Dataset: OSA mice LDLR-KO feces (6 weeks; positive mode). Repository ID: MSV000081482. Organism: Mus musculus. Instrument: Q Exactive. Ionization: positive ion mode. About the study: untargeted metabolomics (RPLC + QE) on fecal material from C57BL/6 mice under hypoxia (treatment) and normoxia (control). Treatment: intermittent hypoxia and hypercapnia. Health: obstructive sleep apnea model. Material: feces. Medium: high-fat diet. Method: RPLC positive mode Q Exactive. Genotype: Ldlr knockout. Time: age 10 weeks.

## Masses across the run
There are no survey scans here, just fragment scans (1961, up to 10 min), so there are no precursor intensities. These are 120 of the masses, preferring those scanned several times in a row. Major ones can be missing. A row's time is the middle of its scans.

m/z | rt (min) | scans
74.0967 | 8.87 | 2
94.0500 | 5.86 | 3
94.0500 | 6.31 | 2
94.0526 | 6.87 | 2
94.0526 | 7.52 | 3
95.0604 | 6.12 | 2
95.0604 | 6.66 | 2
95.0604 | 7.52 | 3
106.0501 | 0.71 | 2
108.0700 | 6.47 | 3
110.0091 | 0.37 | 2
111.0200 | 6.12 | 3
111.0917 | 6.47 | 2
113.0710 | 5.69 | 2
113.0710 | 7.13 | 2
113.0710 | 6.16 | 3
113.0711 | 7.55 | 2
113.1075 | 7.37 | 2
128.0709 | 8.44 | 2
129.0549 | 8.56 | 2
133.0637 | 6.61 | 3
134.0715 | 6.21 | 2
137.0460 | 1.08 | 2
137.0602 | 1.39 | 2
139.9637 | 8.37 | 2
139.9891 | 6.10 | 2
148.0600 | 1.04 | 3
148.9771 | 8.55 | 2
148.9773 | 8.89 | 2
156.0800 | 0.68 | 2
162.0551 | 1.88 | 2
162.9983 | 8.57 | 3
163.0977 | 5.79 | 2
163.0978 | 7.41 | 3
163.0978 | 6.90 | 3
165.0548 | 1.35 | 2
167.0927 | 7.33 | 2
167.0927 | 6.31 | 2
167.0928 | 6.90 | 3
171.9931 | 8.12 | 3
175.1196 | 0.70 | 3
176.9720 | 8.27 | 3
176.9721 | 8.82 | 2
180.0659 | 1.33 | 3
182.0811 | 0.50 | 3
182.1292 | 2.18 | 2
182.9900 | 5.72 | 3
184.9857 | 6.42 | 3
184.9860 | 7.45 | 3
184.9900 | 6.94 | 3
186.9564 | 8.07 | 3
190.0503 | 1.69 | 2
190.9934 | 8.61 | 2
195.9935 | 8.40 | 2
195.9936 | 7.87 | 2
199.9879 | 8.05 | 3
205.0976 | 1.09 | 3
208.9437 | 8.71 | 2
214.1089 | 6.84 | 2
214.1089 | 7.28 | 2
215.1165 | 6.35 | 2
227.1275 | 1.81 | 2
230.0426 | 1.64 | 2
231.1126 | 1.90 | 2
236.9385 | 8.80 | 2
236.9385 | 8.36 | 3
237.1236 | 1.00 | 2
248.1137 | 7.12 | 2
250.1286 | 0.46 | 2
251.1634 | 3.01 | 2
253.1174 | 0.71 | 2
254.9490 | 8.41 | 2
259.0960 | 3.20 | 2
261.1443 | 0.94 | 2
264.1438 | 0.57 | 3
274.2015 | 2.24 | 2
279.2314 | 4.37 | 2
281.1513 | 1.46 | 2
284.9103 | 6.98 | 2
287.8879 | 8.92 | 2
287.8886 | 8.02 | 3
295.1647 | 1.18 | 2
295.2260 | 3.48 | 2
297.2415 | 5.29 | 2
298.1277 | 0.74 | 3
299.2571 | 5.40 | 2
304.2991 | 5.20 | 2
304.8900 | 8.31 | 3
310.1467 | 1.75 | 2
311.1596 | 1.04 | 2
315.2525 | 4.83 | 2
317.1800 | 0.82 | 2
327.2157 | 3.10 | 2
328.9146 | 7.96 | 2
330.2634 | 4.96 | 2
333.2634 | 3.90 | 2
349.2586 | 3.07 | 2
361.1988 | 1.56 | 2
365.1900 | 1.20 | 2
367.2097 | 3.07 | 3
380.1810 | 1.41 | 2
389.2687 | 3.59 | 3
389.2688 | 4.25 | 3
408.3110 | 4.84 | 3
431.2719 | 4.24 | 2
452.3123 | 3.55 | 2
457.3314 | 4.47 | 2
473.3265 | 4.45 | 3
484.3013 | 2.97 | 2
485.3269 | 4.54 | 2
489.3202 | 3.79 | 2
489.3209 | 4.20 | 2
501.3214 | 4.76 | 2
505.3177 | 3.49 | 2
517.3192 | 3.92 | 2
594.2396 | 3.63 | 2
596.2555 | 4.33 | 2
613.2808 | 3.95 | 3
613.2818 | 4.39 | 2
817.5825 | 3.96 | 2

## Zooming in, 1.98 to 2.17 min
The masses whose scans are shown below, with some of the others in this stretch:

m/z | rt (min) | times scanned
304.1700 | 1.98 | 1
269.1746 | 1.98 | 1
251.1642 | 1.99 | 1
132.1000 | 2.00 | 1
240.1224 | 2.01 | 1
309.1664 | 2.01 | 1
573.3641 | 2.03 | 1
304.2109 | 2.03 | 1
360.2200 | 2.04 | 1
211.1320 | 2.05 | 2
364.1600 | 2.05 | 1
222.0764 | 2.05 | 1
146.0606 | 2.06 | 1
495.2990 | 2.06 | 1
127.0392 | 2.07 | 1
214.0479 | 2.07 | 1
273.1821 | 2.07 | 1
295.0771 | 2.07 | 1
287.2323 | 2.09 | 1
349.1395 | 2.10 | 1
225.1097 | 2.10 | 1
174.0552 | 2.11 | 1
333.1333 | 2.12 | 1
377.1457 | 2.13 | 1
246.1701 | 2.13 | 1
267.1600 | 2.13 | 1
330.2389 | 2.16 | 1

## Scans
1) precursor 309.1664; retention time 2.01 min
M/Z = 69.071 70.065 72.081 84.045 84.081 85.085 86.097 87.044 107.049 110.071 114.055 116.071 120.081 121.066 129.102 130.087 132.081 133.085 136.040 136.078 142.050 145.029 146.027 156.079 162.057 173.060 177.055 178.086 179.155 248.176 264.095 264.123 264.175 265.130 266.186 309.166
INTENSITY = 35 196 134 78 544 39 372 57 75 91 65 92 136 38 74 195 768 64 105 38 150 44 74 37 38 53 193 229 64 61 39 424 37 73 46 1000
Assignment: By mass alone: 116.071 C5H10NO2+, 114.055 C5H8NO2+, 87.044 C4H7O2+, 86.097 C5H12N+, 84.081 C5H10N+, 84.045 C4H6NO+, 72.081 C4H10N+, 70.065 C4H8N+. Possible markers: 86.097 (leucine or isoleucine immonium), 84.081 (lysine or pipecolate immonium), 70.065 (proline immonium). Formula candidates: C12H25N2O7+ 0.23. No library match.

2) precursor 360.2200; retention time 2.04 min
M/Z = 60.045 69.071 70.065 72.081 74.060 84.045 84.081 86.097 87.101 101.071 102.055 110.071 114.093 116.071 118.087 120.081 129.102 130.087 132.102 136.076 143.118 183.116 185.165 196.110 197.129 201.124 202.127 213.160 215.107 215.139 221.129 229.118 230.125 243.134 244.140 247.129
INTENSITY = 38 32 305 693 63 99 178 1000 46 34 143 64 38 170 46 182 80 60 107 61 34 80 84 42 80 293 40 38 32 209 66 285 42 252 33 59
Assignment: By mass alone: 120.081 C8H10N+, 116.071 C5H10NO2+, 102.055 C4H8NO2+, 86.097 C5H12N+, 84.081 C5H10N+, 84.045 C4H6NO+, 74.060 C3H8NO+, 72.081 C4H10N+, 70.065 C4H8N+. Possible markers: 120.081 (phenylalanine immonium), 86.097 (leucine or isoleucine immonium), 84.081 (lysine or pipecolate immonium). No confident formula. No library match.

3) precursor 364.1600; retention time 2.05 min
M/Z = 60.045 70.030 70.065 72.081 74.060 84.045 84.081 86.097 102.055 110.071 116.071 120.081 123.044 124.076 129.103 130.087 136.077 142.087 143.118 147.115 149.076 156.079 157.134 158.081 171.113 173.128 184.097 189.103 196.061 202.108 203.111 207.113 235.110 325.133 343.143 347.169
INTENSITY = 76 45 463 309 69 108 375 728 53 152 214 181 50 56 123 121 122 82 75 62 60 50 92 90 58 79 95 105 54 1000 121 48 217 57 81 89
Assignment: Mass differences fit C6H10O5 to 202.108. By mass alone: 120.081 C8H10N+, 116.071 C5H10NO2+, 102.055 C4H8NO2+, 86.097 C5H12N+, 84.081 C5H10N+, 84.045 C4H6NO+, 74.060 C3H8NO+, 72.081 C4H10N+, 70.065 C4H8N+, 60.045 C2H6NO+. Possible markers: 120.081 (phenylalanine immonium), 86.097 (leucine or isoleucine immonium), 84.081 (lysine or pipecolate immonium). No confident formula. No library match.

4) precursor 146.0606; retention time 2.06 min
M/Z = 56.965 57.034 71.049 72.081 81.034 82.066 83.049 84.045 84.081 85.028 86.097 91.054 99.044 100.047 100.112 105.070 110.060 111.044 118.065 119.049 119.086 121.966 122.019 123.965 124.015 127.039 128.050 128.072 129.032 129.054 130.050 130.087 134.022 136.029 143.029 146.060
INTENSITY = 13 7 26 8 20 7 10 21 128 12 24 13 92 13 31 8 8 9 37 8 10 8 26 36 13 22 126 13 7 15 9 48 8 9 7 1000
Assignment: Ion formula probably C9H8NO+.

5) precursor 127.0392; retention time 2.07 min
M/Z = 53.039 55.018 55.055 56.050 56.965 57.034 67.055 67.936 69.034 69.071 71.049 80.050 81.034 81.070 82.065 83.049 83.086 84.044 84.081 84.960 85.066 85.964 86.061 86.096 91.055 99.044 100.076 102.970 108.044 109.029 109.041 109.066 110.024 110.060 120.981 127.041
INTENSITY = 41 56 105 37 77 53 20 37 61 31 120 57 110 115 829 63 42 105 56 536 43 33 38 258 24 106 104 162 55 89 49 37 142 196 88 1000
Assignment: Mass differences fit H2O to 109.029, CO to 99.044, CH2O2 to 81.034. By mass alone: 69.034 C4H5O+, 57.034 C3H5O+, 55.055 C4H7+, 55.018 C3H3O+. No confident formula. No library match.

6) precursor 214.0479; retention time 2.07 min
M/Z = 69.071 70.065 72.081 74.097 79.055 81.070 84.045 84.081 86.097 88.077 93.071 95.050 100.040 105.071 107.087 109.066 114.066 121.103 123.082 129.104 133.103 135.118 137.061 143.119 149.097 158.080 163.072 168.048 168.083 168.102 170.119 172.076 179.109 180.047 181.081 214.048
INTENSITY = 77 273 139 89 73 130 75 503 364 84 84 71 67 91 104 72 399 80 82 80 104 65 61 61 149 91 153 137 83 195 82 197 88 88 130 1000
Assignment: Ion formula C10H9NNaO3+; adduct and structure open. This ion alone may not settle the call. Some main peaks are unassigned, so the spectrum may be mixed.

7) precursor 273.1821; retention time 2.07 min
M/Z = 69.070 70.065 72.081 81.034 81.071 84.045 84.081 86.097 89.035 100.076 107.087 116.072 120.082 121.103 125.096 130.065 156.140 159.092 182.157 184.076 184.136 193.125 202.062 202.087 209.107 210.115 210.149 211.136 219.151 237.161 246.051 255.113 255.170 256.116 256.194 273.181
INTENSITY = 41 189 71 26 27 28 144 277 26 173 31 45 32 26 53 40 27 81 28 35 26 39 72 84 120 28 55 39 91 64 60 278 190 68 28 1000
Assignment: Ion formula probably C13H25N2O4+. Estimated probability 0.78.
Fragment ions:
  m/z 273.181 precursor
  m/z 255.170 C13H23N2O3+
  m/z 237.161 C13H21N2O2+
  m/z 219.151 C13H19N2O+
  m/z 210.149 C12H20NO2+
  m/z 159.092 C10H11N2+
  m/z 130.065 C9H8N+
  m/z 125.096 C8H13O+
  m/z 107.087 C8H11+
  m/z 100.076 C5H10NO+
  m/z 89.035 C2H5N2O2+
  m/z 86.097 C5H12N+
  m/z 84.081 C5H10N+
  m/z 84.045 C4H6NO+
  m/z 81.071 C6H9+
  m/z 81.034 C5H5O+
  m/z 72.081 C4H10N+
  m/z 70.065 C4H8N+
  m/z 69.070 C5H9+

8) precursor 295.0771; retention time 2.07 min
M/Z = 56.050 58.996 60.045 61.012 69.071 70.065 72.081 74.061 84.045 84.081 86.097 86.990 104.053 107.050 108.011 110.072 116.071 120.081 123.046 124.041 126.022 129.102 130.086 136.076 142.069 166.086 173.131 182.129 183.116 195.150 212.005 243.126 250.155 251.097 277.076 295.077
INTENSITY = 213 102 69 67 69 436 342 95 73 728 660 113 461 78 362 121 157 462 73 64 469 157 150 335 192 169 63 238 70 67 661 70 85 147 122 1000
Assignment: Ion formula probably C10H19N2O4S2+. A better scan would help confirm this. Estimated probability 0.70.
Fragment ions:
  m/z 295.077 precursor
  m/z 212.005 C5H10NO4S2+
  m/z 166.086 C9H12NO2+
  m/z 142.069 C7H12NS+
  m/z 136.076 C8H10NO+
  m/z 130.086 C6H12NO2+
  m/z 129.102 C6H13N2O+
  m/z 126.022 C2H8NO3S+
  m/z 120.081 C8H10N+
  m/z 116.071 C5H10NO2+
  m/z 108.011 C2H6NO2S+
  m/z 107.050 C7H7O+
  m/z 104.053 C4H10NS+
  m/z 86.990 C3H3OS+
  m/z 86.097 C5H12N+
  m/z 84.081 C5H10N+
  m/z 84.045 C4H6NO+
  m/z 74.061 C3H8NO+
  m/z 72.081 C4H10N+
  m/z 70.065 C4H8N+
  m/z 69.071 C5H9+
  m/z 61.012 C2H5S+
  m/z 60.045 C2H6NO+
  m/z 58.996 C2H3S+
  m/z 56.050 C3H6N+
Ranked candidates for C10H18N2O4S2 [M+H]+:
  CCC(C)C1=NC(C(=O)NCCS(=O)(=O)O)CS1: 30%
  something else: 70%

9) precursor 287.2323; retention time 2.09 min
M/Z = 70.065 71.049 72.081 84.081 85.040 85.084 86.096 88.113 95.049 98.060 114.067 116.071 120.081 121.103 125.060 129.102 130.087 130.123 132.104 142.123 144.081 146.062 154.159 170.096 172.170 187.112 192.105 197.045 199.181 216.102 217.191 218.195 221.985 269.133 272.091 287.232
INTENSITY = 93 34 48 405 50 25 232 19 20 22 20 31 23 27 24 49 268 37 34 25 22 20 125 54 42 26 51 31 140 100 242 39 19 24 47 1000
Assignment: Ion C15H31N2O3+, likely [M+H]+ of C15H30N2O3; structure open. Estimated probability 0.81. Likely class: Carboxylic acids and derivatives.
Fragment ions:
  m/z 287.232 precursor
  m/z 217.191 C11H25N2O2+
  m/z 199.181 C11H23N2O+
  m/z 172.170 C10H22NO+
  m/z 154.159 C10H20N+
  m/z 144.081 C10H10N+
  m/z 142.123 C8H16NO+
  m/z 130.123 C7H16NO+
  m/z 130.087 C6H12NO2+
  m/z 129.102 C6H13N2O+
  m/z 125.060 C7H9O2+
  m/z 120.081 C8H10N+
  m/z 116.071 C5H10NO2+
  m/z 98.060 C5H8NO+
  m/z 95.049 C6H7O+
  m/z 88.113 C5H14N+
  m/z 86.096 C5H12N+
  m/z 85.040 C3H5N2O+
  m/z 84.081 C5H10N+
  m/z 72.081 C4H10N+
  m/z 71.049 C4H7O+
  m/z 70.065 C4H8N+

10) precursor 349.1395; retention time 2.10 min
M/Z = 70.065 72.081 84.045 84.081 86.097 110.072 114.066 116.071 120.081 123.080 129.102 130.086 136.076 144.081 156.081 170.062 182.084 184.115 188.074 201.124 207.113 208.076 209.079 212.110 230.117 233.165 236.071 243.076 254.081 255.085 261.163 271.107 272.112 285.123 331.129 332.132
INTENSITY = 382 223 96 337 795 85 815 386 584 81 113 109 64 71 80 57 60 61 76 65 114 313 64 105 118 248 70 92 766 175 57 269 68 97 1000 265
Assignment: Mass differences fit H2O to 331.129. Formula candidates: C17H21N2O6+ 0.84. If right, neutral C17H20N2O6, [M+H]+. Under C17H21N2O6+: assigned product ions: 331.129 C17H19N2O5+, 285.123 C16H17N2O3+, 271.107 C15H15N2O3+, 254.081 C15H12NO3+, 243.076 C13H11N2O3+, 236.071 C15H10NO2+, 233.165 C14H21N2O+, 230.117 C14H16NO2+, 208.076 C14H10NO+, 207.113 C11H15N2O2+, 201.124 C9H17N2O3+, 156.081 C11H10N+, 144.081 C10H10N+, 136.076 C8H10NO+, 130.086 C6H12NO2+, 129.102 C6H13N2O+, 123.080 C8H11O+, 120.081 C8H10N+, 116.071 C5H10NO2+, 86.097 C5H12N+, 84.081 C5H10N+, 84.045 C4H6NO+, 72.081 C4H10N+, 70.065 C4H8N+. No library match.

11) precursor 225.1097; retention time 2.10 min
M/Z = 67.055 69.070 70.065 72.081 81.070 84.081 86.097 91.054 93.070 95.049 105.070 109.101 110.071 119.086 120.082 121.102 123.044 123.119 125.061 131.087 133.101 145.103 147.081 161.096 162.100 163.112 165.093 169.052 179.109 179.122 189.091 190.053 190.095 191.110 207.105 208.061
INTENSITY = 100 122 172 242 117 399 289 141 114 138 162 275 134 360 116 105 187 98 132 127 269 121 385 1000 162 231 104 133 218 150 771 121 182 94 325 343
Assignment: By mass alone: 109.101 C8H13+, 86.097 C5H12N+, 84.081 C5H10N+, 81.070 C6H9+, 72.081 C4H10N+, 70.065 C4H8N+, 69.070 C5H9+, 67.055 C5H7+. Possible markers: 86.097 (leucine or isoleucine immonium), 84.081 (lysine or pipecolate immonium), 70.065 (proline immonium). No confident formula. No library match.

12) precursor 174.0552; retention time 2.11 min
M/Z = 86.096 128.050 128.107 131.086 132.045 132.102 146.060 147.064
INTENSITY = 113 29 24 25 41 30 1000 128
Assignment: Ion C10H8NO2+, likely [M+H]+ of C10H7NO2; structure open. Estimated probability 0.70.
Fragment ions:
  m/z 146.060 C9H8NO+
  m/z 132.045 C8H6NO+
Ranked candidates:
  N-Phenylmaleimide, O=C1C=CC(=O)N1c1ccccc1 as [M+H]+: 9%
  (2-oxo-2,3-dihydro-1H-indol-3-yl)acetic acid, O=C(O)CC1C(O)=Nc2ccccc21 as [M+H-H2O]+: 6%
  something else: 85%

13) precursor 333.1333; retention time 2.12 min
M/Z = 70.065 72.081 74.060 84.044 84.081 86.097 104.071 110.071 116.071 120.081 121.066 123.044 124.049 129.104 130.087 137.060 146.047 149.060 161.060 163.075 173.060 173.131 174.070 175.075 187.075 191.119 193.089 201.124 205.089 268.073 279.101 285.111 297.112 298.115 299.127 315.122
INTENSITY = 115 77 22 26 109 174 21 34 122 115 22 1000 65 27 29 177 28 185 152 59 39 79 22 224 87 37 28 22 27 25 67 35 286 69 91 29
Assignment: Mass differences fit 2 H2O to 297.112. By mass alone: 120.081 C8H10N+, 116.071 C5H10NO2+, 86.097 C5H12N+, 84.081 C5H10N+, 72.081 C4H10N+, 70.065 C4H8N+. Possible markers: 86.097 (leucine or isoleucine immonium). No confident formula. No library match.

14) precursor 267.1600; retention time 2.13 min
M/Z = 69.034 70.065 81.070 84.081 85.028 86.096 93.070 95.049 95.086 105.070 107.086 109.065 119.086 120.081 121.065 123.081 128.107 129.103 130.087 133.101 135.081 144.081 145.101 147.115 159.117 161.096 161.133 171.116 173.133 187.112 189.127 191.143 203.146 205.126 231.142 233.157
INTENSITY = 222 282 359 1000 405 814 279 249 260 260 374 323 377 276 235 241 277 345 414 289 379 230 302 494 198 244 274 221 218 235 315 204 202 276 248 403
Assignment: By mass alone: 173.133 C13H17+, 161.133 C12H17+, 159.117 C12H15+, 145.101 C11H13+, 144.081 C10H10N+, 133.101 C10H13+, 120.081 C8H10N+, 119.086 C9H11+, 107.086 C8H11+, 105.070 C8H9+, 95.086 C7H11+, 93.070 C7H9+, 86.096 C5H12N+, 85.028 C4H5O2+, 84.081 C5H10N+, 81.070 C6H9+, 70.065 C4H8N+. Possible markers: 120.081 (phenylalanine immonium), 86.096 (leucine or isoleucine immonium), 84.081 (lysine or pipecolate immonium). No confident formula. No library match.

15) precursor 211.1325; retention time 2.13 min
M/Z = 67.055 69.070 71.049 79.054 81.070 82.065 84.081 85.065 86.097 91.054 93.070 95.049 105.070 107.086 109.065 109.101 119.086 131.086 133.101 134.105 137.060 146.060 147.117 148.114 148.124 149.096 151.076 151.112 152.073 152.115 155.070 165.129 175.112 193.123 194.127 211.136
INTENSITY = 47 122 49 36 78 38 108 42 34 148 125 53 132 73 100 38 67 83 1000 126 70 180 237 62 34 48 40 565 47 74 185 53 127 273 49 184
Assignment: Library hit: Jasmonic acid; C12H18O3; [M+H]+; CCC=CCC1C(=O)CCC1CC(=O)O. A positional isomer or stereoisomer could give the same spectrum. Class: Fatty Acyls.
Fragment ions:
  m/z 193.123 C12H17O2+
  m/z 175.112 C12H15O+
  m/z 165.129 C11H17O+
  m/z 155.070 C8H11O3+ (piece *CC1C(=O)CCC1CC(=O)O)
  m/z 151.112 C10H15O+ (piece *C1CCC(=O)C1CC=CCC)
  m/z 151.076 C9H11O2+
  m/z 149.096 C10H13O+
  m/z 147.117 C11H15+
  m/z 137.060 C8H9O2+
  m/z 133.101 C10H13+
  m/z 131.086 C10H11+
  m/z 119.086 C9H11+
  m/z 109.101 C8H13+
  m/z 109.065 C7H9O+
  m/z 107.086 C8H11+
  m/z 105.070 C8H9+
  m/z 95.049 C6H7O+
  m/z 93.070 C7H9+
  m/z 91.054 C7H7+
  m/z 85.065 C5H9O+
  m/z 81.070 C6H9+
  m/z 79.054 C6H7+
  m/z 71.049 C4H7O+
  m/z 69.070 C5H9+ (piece *CC=CCC)
  m/z 67.055 C5H7+

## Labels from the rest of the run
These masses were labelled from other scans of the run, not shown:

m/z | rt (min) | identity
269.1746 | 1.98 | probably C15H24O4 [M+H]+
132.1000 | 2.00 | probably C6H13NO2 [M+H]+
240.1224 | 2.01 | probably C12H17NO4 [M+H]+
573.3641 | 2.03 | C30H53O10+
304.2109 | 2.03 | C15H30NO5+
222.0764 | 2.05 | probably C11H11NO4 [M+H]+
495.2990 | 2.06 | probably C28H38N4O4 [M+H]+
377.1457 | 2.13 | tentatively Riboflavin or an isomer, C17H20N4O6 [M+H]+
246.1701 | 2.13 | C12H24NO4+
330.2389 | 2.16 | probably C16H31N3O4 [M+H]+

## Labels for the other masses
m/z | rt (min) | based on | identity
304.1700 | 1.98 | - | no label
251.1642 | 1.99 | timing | probably [M+H-H2O]+ of the molecule that gives 269.1746 (C15H24O4)
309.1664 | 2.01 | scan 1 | no label
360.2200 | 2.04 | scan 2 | no label
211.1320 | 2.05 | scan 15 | putatively Jasmonic acid, C12H18O3 [M+H]+
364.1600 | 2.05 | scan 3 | no label
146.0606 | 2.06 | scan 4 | tentatively C9H8NO+
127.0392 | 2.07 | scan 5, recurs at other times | no label (perhaps background, or a peak's tail)
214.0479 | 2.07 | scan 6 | probably C10H9NNaO3+ (the spectrum may be mixed)
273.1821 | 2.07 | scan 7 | tentatively C13H25N2O4+
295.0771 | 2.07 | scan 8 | tentatively C10H19N2O4S2+
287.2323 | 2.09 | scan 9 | probably C15H30N2O3 [M+H]+
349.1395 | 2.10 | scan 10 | no label
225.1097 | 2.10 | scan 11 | no label
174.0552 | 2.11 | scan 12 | probably C10H7NO2 [M+H]+
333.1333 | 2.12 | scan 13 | no label
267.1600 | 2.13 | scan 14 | no label

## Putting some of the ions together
- At 1.98 min, 2 masses probably come from one molecule, C15H24O4: 269.1746 [M+H]+ and 251.1642 [M+H-H2O]+.